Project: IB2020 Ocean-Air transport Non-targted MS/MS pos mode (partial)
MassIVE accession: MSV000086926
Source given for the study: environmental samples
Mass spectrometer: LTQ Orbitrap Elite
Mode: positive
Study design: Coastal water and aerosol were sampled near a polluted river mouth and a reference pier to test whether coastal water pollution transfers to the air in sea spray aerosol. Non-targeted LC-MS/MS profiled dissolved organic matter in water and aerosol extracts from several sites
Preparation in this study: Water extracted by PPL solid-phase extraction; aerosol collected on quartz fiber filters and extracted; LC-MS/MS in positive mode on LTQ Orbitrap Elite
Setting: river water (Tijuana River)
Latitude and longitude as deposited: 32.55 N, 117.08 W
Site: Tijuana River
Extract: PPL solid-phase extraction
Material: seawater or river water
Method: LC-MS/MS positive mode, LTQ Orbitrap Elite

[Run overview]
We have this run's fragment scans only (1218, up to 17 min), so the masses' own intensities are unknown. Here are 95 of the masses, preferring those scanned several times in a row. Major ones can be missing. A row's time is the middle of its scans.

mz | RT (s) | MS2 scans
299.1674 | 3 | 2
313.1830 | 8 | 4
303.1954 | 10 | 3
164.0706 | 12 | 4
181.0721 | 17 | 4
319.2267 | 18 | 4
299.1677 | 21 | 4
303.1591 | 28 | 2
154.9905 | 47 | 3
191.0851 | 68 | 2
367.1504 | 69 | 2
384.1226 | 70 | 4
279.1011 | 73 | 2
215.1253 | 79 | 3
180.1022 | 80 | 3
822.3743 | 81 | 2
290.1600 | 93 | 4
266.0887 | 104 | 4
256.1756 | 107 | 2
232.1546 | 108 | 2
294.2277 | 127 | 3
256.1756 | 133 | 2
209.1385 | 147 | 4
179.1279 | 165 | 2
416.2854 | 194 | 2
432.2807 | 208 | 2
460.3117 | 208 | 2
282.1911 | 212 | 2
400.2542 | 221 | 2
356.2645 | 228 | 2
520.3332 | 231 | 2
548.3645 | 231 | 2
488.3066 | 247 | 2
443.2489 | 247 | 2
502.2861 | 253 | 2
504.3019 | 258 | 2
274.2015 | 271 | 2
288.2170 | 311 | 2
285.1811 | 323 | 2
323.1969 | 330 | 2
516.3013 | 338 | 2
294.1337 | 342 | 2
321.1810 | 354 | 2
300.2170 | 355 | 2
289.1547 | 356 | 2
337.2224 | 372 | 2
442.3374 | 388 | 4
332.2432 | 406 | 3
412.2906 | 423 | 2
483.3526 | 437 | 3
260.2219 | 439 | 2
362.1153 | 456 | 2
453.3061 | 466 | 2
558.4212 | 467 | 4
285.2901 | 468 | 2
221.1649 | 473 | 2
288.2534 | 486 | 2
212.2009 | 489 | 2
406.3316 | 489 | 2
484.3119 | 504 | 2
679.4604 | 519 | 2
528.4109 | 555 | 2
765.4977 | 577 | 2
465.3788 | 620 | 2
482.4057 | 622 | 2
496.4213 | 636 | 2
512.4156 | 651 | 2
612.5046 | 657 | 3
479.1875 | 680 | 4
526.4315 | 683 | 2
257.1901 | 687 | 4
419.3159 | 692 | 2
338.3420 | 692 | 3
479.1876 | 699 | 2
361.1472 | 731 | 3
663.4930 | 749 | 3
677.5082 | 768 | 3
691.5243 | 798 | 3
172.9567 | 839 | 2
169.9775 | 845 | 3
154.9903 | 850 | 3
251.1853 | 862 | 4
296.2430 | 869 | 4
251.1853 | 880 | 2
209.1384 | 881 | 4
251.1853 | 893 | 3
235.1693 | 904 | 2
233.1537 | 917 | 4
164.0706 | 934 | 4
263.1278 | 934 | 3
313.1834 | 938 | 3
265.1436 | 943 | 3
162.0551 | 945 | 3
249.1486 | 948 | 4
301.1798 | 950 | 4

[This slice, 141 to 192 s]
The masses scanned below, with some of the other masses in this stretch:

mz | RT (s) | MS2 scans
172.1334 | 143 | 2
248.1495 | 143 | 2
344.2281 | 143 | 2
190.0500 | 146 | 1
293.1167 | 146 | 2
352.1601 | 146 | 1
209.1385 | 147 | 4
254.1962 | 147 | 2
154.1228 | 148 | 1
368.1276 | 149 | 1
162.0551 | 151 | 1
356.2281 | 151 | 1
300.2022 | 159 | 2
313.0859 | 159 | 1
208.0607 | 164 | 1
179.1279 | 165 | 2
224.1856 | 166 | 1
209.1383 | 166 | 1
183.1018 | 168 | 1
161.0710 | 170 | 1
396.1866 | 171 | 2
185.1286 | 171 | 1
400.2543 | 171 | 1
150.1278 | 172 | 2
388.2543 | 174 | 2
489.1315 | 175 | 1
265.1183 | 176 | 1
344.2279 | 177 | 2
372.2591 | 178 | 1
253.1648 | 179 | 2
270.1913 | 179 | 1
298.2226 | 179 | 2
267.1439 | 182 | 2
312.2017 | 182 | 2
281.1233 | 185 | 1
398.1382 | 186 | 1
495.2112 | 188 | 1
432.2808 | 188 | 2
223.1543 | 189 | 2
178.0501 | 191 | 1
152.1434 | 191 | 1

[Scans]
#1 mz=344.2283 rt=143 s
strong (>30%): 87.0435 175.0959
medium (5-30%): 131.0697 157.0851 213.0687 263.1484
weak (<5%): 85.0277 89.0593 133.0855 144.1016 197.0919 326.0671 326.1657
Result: [M+NH4]+ of C14H30O8, probably heptaethylene glycol, OCCOCCOCCOCCOCCOCCOCCO. Estimated probability 0.78. Class: Organooxygen compounds.
Possible structures for C14H30O8 [M+NH4]+ (probability): 0.78 heptaethylene glycol, OCCOCCOCCOCCOCCOCCOCCO | 0.22 not listed
Annotated peaks: m/z 263.1484 C12H23O6+ | m/z 175.0959 C8H15O4+ | m/z 157.0851 C8H13O3+ | m/z 133.0855 C6H13O3+ (piece *CCOCCOCCO) | m/z 131.0697 C6H11O3+ | m/z 89.0593 C4H9O2+ (piece *CCOCCO) | m/z 87.0435 C4H7O2+ | m/z 85.0277 C4H5O2+

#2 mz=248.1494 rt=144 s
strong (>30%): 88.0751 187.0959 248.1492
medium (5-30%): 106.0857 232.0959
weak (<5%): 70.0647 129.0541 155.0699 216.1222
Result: C11H22NO5+; most likely C11H21NO5 as [M+H]+. No structure assigned. Estimated probability 0.96.
Possible structures for C11H21NO5 [M+H]+ (probability): 0.08 7-[bis(2-hydroxyethyl)amino]-7-oxoheptanoic acid, O=C(O)CCCCCC(=O)N(CCO)CCO | 0.06 O=C(O)CCCCCC(=O)OCCNCCO (in silico) | 0.86 not listed
Annotated peaks: m/z 248.1492 C11H22NO5+ (precursor) | m/z 216.1222 C10H18NO4+ (CH4O lost) | m/z 187.0959 C9H15O4+ (C2H7NO lost) | m/z 129.0541 C6H9O3+ (C5H13NO2 lost) | m/z 106.0857 C4H12NO2+ (C7H10O3 lost) | m/z 88.0751 C4H10NO+ (C7H12O4 lost)

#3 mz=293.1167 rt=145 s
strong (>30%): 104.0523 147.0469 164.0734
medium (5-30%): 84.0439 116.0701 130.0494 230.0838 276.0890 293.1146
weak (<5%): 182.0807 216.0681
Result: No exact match. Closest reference: gamma-Glutamylmethionine, CSCCC(NC(=O)CCC(N)C(=O)O)C(=O)O ([M+H]+ 279.1009), shifted by +14.0157 (+CH2). Formula C11H20N2O5S, [M+H]+. Probably one more CH2 (methylated form or homolog); the site is not known.
Annotated peaks: m/z 293.1146 C11H21N2O5S+ (precursor) | m/z 276.0890 C11H18NO5S+ (NH3 lost) | m/z 230.0838 C10H16NO3S+ (CH5NO2 lost) | m/z 216.0681 C9H14NO3S+ (C2H7NO2 lost) | m/z 182.0807 C9H12NO3+ | m/z 164.0734 C6H14NO2S+ (C5H7NO3 lost) | m/z 147.0469 C6H11O2S+ (C5H10N2O3 lost) | m/z 130.0494 C5H8NO3+ (C6H13NO2S lost) | m/z 116.0701 C5H10NO2+ (C6H11NO3S lost) | m/z 104.0523 C4H10NS+ (C7H11NO5 lost) | m/z 84.0439 C4H6NO+

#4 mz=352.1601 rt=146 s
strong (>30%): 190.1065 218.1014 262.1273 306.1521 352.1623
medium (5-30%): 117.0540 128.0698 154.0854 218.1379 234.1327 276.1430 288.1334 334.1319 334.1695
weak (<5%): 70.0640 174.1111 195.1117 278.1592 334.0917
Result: Neutral losses: CH2O2 to 306.1521, C6H10O5 to 190.1065. By mass alone: 154.0854 C8H12NO2+, 128.0698 C6H10NO2+, 117.0540 C5H9O3+. No formula scored well. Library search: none.

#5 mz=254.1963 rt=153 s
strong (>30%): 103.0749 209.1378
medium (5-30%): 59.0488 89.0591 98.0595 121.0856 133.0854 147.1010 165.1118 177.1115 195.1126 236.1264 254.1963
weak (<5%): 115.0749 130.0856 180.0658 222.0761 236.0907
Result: C11H28NO5+; most likely C11H24O5 as [M+NH4]+. No structure assigned. Estimated probability 0.76. Class: Organooxygen compounds.
Possible structures for C11H24O5 [M+NH4]+ (probability): 0.21 1-[2-[2-(2-ethoxyethoxy)ethoxy]ethoxy]-2-methoxyethane, CCOCCOCCOCCOCCOC | 0.79 not listed
Annotated peaks: m/z 254.1963 C11H28NO5+ (precursor) | m/z 209.1378 C9H21O5+ (C2H7N lost) | m/z 177.1115 C8H17O4+ | m/z 165.1118 C7H17O4+ (C4H11NO lost) | m/z 133.0854 C6H13O3+ | m/z 121.0856 C5H13O3+ (C6H15NO2 lost) | m/z 103.0749 C5H11O2+ | m/z 89.0591 C4H9O2+ | m/z 59.0488 C3H7O+

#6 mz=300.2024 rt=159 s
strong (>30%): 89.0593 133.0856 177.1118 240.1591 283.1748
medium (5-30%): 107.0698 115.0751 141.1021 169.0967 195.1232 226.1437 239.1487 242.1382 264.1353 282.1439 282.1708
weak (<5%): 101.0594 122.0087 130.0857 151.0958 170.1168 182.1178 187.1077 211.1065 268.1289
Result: [M+NH4]+ of C12H26O7; best candidate, uncertain: Hexaethylene glycol, OCCOCCOCCOCCOCCOCCO. Estimated probability 0.53.
Possible structures for C12H26O7 [M+NH4]+ (probability): 0.53 Hexaethylene glycol, OCCOCCOCCOCCOCCOCCO | 0.47 not listed
Annotated peaks: m/z 283.1748 C12H27O7+ (NH3 lost) | m/z 239.1487 C10H23O6+ (C2H7NO lost) | m/z 133.0856 C6H13O3+ | m/z 115.0751 C6H11O2+ | m/z 107.0698 C4H11O3+ (C8H19NO4 lost) | m/z 101.0594 C5H9O2+ | m/z 89.0593 C4H9O2+

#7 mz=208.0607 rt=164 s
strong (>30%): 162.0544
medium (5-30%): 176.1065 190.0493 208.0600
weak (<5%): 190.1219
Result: C10H10NO4+; most likely C10H9NO4 as [M+H]+. No structure assigned. Estimated probability 0.75.
Possible structures for C10H9NO4 [M+H]+ (probability): 0.15 6,8-dihydroxy-3,4-dihydroisoquinoline-3-carboxylic acid, O=C(O)C1Cc2cc(O)cc(O)c2C=N1 | 0.06 JS-1, O=C(O)C1Cc2cc(O)c(O)cc2C=N1 | 0.79 not listed
Annotated peaks: m/z 208.0600 C10H10NO4+ (precursor) | m/z 190.0493 C10H8NO3+ (H2O lost) | m/z 162.0544 C9H8NO2+ (CH2O2 lost)

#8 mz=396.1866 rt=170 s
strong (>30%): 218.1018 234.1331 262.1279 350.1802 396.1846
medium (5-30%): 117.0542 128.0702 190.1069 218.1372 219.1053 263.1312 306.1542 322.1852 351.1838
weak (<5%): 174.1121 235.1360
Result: Ion formula C16H30NO10+; adduct and structure open. Estimated probability 0.96. Class: Carboxylic acids and derivatives.
Annotated peaks: m/z 396.1846 C16H30NO10+ (precursor) | m/z 350.1802 C15H28NO8+ (CH2O2 lost) | m/z 322.1852 C14H28NO7+ (C2H2O3 lost) | m/z 306.1542 C13H24NO7+ (C3H6O3 lost) | m/z 262.1279 C11H20NO6+ (C5H10O4 lost) | m/z 234.1331 C10H20NO5+ (C6H10O5 lost) | m/z 218.1372 C10H20NO4+ (C6H10O6 lost) | m/z 218.1018 C9H16NO5+ (C7H14O5 lost) | m/z 190.1069 C8H16NO4+ | m/z 128.0702 C6H10NO2+ | m/z 117.0542 C5H9O3+

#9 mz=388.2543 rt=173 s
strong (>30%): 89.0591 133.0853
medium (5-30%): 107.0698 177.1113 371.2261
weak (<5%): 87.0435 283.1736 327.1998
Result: [M+NH4]+ of C16H34O9, probably Octaethylene glycol, OCCOCCOCCOCCOCCOCCOCCOCCO. Estimated probability 0.89. Class: Organooxygen compounds.
Possible structures for C16H34O9 [M+NH4]+ (probability): 0.89 Octaethylene glycol, OCCOCCOCCOCCOCCOCCOCCOCCO | 0.11 not listed
Annotated peaks: m/z 371.2261 C16H35O9+ (NH3 lost) | m/z 327.1998 C14H31O8+ (piece *OCCOCCOCCOCCOCCOCCOCCO) | m/z 177.1113 C8H17O4+ (piece *CCOCCOCCOCCO) | m/z 133.0853 C6H13O3+ (piece *CCOCCOCCO) | m/z 107.0698 C4H11O3+ (piece *OCCOCCO) | m/z 89.0591 C4H9O2+ (piece *CCOCCO) | m/z 87.0435 C4H7O2+

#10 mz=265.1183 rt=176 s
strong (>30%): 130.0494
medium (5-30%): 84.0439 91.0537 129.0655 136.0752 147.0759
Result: Neutral formula C13H16N2O4 ([M+H]+); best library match Phenylacetylglutamine, SMILES OC(=N)CCC(N=C(O)Cc1ccccc1)C(=O)O. Belongs to Carboxylic acids and derivatives.
Annotated peaks: m/z 147.0759 C5H11N2O3+ (C8H6O lost) | m/z 136.0752 C8H10NO+ (piece *N=C(O)Cc1ccccc1) | m/z 130.0494 C5H8NO3+ (piece *C(CCC(=N)O)C(=O)O) | m/z 129.0655 C5H9N2O2+ (C8H8O2 lost) | m/z 91.0537 C7H7+ benzyl/tropylium | m/z 84.0439 C4H6NO+ (C9H11NO3 lost)

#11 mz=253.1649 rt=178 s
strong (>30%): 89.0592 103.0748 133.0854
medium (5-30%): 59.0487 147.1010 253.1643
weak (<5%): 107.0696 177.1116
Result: 2,5,8,11,14-Pentaoxahexadecan-16-ol, C11H24O6, [M+H]+, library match (level 2). SMILES C(COCCOC)OCCOCCOCCO A positional isomer or stereoisomer could give the same spectrum. Belongs to Organic oxygen compounds > Organooxygen compounds.
Annotated peaks: m/z 253.1643 C11H25O6+ (precursor) | m/z 177.1116 C8H17O4+ (C3H8O2 lost) | m/z 147.1010 C7H15O3+ (piece *CCOCCOCCOC) | m/z 133.0854 C6H13O3+ (C5H12O3 lost) | m/z 103.0748 C5H11O2+ (piece *CCOCCOC) | m/z 89.0592 C4H9O2+ (C7H16O4 lost) | m/z 59.0487 C3H7O+ (C8H18O5 lost)

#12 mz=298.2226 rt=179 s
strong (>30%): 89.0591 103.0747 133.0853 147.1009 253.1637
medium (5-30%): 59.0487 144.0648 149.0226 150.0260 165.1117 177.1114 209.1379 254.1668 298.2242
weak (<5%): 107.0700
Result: Ion formula probably C13H32NO6+. Estimated probability 0.57.
Annotated peaks: m/z 298.2242 C13H32NO6+ (precursor) | m/z 253.1637 C11H25O6+ (C2H7N lost) | m/z 209.1379 C9H21O5+ (C4H11NO lost) | m/z 165.1117 C7H17O4+ (C6H15NO2 lost) | m/z 147.1009 C7H15O3+ | m/z 133.0853 C6H13O3+ | m/z 103.0747 C5H11O2+ | m/z 89.0591 C4H9O2+ | m/z 59.0487 C3H7O+

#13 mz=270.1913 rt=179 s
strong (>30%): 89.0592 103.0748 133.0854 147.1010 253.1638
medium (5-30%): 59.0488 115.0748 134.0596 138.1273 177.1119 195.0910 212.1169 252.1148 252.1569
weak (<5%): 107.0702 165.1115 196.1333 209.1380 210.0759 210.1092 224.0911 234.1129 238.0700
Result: Appears at about the same time as scan 11, and the two masses fit one molecule, C11H24O6, as [M+H]+ there and [M+NH4]+ here. C11H24O6, seen as [M+NH4]+; assigned to 2,5,8,11,14-Pentaoxahexadecan-16-ol, COCCOCCOCCOCCOCCO. Estimated probability 0.92. Class: Organooxygen compounds.
Possible structures for C11H24O6 [M+NH4]+ (probability): 0.92 2,5,8,11,14-Pentaoxahexadecan-16-ol, COCCOCCOCCOCCOCCO | 0.08 not listed
Annotated peaks: m/z 253.1638 C11H25O6+ (NH3 lost) | m/z 209.1380 C9H21O5+ (C2H7NO lost) | m/z 177.1119 C8H17O4+ | m/z 165.1115 C7H17O4+ (C4H11NO2 lost) | m/z 147.1010 C7H15O3+ (piece *CCOCCOCCOC) | m/z 133.0854 C6H13O3+ | m/z 115.0748 C6H11O2+ | m/z 103.0748 C5H11O2+ (piece *CCOCCOC) | m/z 89.0592 C4H9O2+ | m/z 59.0488 C3H7O+

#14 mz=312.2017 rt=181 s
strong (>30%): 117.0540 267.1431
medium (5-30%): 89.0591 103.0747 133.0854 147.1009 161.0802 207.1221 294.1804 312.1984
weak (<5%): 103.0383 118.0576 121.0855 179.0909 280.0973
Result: C13H30NO7+; most likely C13H26O7 as [M+NH4]+. No structure assigned. Estimated probability 0.91.
Possible structures for C13H26O7 [M+NH4]+ (probability): 0.08 CCOCCOCCOCCOCCOCC(=O)OC | 0.07 CCOC(=O)CCOCCOCCOCCOCCO | 0.85 not listed
Annotated peaks: m/z 312.1984 C13H30NO7+ (precursor) | m/z 267.1431 C11H23O7+ (C2H7N lost) | m/z 207.1221 C9H19O5+ (C4H11NO2 lost) | m/z 161.0802 C7H13O4+ | m/z 147.1009 C7H15O3+ (C6H15NO4 lost) | m/z 133.0854 C6H13O3+ (C7H17NO4 lost) | m/z 117.0540 C5H9O3+ | m/z 103.0747 C5H11O2+ | m/z 103.0383 C4H7O3+ | m/z 89.0591 C4H9O2+

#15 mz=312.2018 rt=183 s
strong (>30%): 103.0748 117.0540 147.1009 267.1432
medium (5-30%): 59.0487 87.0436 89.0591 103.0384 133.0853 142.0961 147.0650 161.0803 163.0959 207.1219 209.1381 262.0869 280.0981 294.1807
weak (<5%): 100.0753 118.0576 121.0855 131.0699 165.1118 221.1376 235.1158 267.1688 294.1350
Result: C13H30NO7+; most likely C13H26O7 as [M+NH4]+. No structure assigned. Estimated probability 0.77.
Possible structures for C13H26O7 [M+NH4]+ (probability): 0.47 COCCOCCOCCOCCOCCC(=O)OC | 0.04 CCOC(=O)COCCOCCOCCOCCOC | 0.49 not listed
Annotated peaks: m/z 267.1432 C11H23O7+ (C2H7N lost) | m/z 221.1376 C10H21O5+ (C3H9NO2 lost) | m/z 209.1381 C9H21O5+ (C4H9NO2 lost) | m/z 207.1219 C9H19O5+ (C4H11NO2 lost) | m/z 163.0959 C7H15O4+ (C6H15NO3 lost) | m/z 161.0803 C7H13O4+ | m/z 147.1009 C7H15O3+ (C6H15NO4 lost) | m/z 147.0650 C6H11O4+ | m/z 133.0853 C6H13O3+ (C7H17NO4 lost) | m/z 121.0855 C5H13O3+ (C8H17NO4 lost) | m/z 117.0540 C5H9O3+ | m/z 103.0748 C5H11O2+ | m/z 103.0384 C4H7O3+ | m/z 89.0591 C4H9O2+ | m/z 87.0436 C4H7O2+ | m/z 59.0487 C3H7O+

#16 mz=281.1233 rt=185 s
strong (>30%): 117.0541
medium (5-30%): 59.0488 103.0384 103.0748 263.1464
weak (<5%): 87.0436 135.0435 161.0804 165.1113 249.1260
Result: C11H21O8+; most likely C11H20O8 as [M+H]+. No structure assigned. Estimated probability 0.94. Class: Carboxylic acids and derivatives.
Possible structures for C11H20O8 [M+H]+ (probability): 0.51 COC(=O)COCCOCCOCCOCC(=O)O | 0.49 not listed
Annotated peaks: m/z 161.0804 C7H13O4+ (C4H8O4 lost) | m/z 117.0541 C5H9O3+ (C6H12O5 lost) | m/z 103.0748 C5H11O2+ (C6H10O6 lost) | m/z 103.0384 C4H7O3+ (C7H14O5 lost) | m/z 59.0488 C3H7O+

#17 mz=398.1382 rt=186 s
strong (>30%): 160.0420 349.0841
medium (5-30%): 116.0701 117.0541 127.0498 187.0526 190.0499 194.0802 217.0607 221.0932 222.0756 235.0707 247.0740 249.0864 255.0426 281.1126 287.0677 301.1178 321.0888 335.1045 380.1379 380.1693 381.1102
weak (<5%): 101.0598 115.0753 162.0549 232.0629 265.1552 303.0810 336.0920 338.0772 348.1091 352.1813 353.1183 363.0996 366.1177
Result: Ion formula C17H24N3O6S+; adduct and structure open. Estimated probability 1.00.
Annotated peaks: m/z 381.1102 C17H21N2O6S+ (NH3 lost) | m/z 363.0996 C17H19N2O5S+ (H2O + NH3 lost) | m/z 349.0841 C16H17N2O5S+ | m/z 335.1045 C16H19N2O4S+ (CH5NO2 lost) | m/z 321.0888 C15H17N2O4S+ (C2H7NO2 lost) | m/z 301.1178 C16H17N2O4+ | m/z 287.0677 C11H15N2O5S+ (C6H9NO lost) | m/z 281.1126 C13H17N2O5+ (C4H7NOS lost) | m/z 255.0426 C10H11N2O4S+ (C7H13NO2 lost) | m/z 249.0864 C12H13N2O4+ (C5H11NO2S lost) | m/z 247.0740 C9H15N2O4S+ (C8H9NO2 lost) | m/z 235.0707 C11H11N2O4+ (C6H13NO2S lost) | m/z 222.0756 C11H12NO4+ (C6H12N2O2S lost) | m/z 217.0607 C11H9N2O3+ (C6H15NO3S lost) | m/z 194.0802 C10H12NO3+ | m/z 190.0499 C10H8NO3+ | m/z 160.0420 C6H10NO2S+ | m/z 127.0498 C5H7N2O2+ | m/z 117.0541 C5H9O3+ | m/z 116.0701 C5H10NO2+ | m/z 115.0753 C6H11O2+ | m/z 101.0598 C5H9O2+

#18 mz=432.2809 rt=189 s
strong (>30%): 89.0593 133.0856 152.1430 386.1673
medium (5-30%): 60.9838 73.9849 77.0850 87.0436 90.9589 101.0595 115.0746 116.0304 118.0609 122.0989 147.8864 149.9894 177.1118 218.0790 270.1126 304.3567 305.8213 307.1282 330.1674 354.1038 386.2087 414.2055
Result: Ion formula C18H42NO10+; adduct and structure open. Estimated probability 0.96. Class: Organooxygen compounds. This scan alone may not settle the call.
Annotated peaks: m/z 177.1118 C8H17O4+ | m/z 152.1430 C10H18N+ | m/z 133.0856 C6H13O3+ | m/z 115.0746 C6H11O2+ | m/z 101.0595 C5H9O2+ | m/z 89.0593 C4H9O2+ | m/z 87.0436 C4H7O2+

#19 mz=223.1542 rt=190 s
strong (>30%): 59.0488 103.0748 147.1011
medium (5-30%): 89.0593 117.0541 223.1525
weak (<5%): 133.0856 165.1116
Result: C10H23O5+; most likely C10H22O5 as [M+H]+. No structure assigned. Estimated probability 1.00. Class: Organooxygen compounds.
Possible structures for C10H22O5 [M+H]+ (probability): 0.19 Tetraglyme, COCCOCCOCCOCCOC | 0.08 1-[2-[2-(2-methoxyethoxy)ethoxy]ethoxy]propan-2-ol, COCCOCCOCCOCC(C)O | 0.73 not listed
Annotated peaks: m/z 223.1525 C10H23O5+ (precursor) | m/z 147.1011 C7H15O3+ (C3H8O2 lost) | m/z 117.0541 C5H9O3+ | m/z 103.0748 C5H11O2+ (C5H12O3 lost) | m/z 89.0593 C4H9O2+ (C6H14O3 lost) | m/z 59.0488 C3H7O+ (C7H16O4 lost)

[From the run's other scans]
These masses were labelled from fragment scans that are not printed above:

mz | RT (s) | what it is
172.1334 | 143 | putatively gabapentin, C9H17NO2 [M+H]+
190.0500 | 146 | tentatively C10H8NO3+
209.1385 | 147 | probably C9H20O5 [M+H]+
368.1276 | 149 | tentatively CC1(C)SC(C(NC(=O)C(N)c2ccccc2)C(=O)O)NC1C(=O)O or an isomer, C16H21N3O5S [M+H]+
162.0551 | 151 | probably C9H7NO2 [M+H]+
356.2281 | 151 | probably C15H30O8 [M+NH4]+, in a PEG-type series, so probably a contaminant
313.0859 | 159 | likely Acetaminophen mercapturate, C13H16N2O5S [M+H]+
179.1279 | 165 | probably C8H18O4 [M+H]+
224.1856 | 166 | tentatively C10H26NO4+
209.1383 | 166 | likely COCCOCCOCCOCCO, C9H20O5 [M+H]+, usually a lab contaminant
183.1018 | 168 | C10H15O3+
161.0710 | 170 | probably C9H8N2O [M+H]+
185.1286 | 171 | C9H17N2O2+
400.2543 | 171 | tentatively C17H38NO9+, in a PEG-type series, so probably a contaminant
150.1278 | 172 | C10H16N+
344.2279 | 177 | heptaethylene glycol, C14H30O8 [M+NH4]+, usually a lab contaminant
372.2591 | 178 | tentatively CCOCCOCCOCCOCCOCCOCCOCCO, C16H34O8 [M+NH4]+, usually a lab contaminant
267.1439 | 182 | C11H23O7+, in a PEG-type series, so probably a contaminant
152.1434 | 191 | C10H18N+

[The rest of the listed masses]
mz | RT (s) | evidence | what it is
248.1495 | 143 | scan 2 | probably C11H21NO5 [M+H]+
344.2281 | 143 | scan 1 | likely heptaethylene glycol, C14H30O8 [M+NH4]+, usually a lab contaminant
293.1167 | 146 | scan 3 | probably C11H20N2O5S [M+H]+
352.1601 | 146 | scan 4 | unassigned
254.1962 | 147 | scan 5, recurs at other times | probably C11H24O5 [M+NH4]+ (perhaps background, or a peak's tail)
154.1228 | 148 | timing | probably [M+H-H2O]+ of the molecule that gives 172.1334 (putatively gabapentin)
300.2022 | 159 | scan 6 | tentatively Hexaethylene glycol, C12H26O7 [M+NH4]+, usually a lab contaminant
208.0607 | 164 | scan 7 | probably C10H9NO4 [M+H]+
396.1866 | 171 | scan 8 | C16H30NO10+
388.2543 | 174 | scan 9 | likely Octaethylene glycol, C16H34O9 [M+NH4]+, usually a lab contaminant
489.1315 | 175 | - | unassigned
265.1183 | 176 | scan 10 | putatively Phenylacetylglutamine, C13H16N2O4 [M+H]+
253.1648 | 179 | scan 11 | putatively 2,5,8,11,14-Pentaoxahexadecan-16-ol, C11H24O6 [M+H]+, usually a lab contaminant
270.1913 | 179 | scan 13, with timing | probably [M+NH4]+ of the molecule that gives 253.1648 (putatively 2,5,8,11,14-Pentaoxahexadecan-16-ol), usually a lab contaminant
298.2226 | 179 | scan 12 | tentatively C13H32NO6+
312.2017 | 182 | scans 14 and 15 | probably C13H26O7 [M+NH4]+, in a PEG-type series, so probably a contaminant
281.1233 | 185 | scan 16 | probably C11H20O8 [M+H]+
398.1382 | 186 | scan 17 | C17H24N3O6S+
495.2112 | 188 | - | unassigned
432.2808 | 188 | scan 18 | probably C18H42NO10+, in a PEG-type series, so probably a contaminant
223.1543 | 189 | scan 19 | probably C10H22O5 [M+H]+
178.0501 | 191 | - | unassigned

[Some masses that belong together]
- At 143 s, 2 masses probably come from one molecule, putatively gabapentin (C9H17NO2): 172.1334 [M+H]+ and 154.1228 [M+H-H2O]+.
- At 179 s, 2 masses probably come from one molecule, putatively 2,5,8,11,14-Pentaoxahexadecan-16-ol (C11H24O6), usually a lab contaminant: 253.1648 [M+H]+ and 270.1913 [M+NH4]+.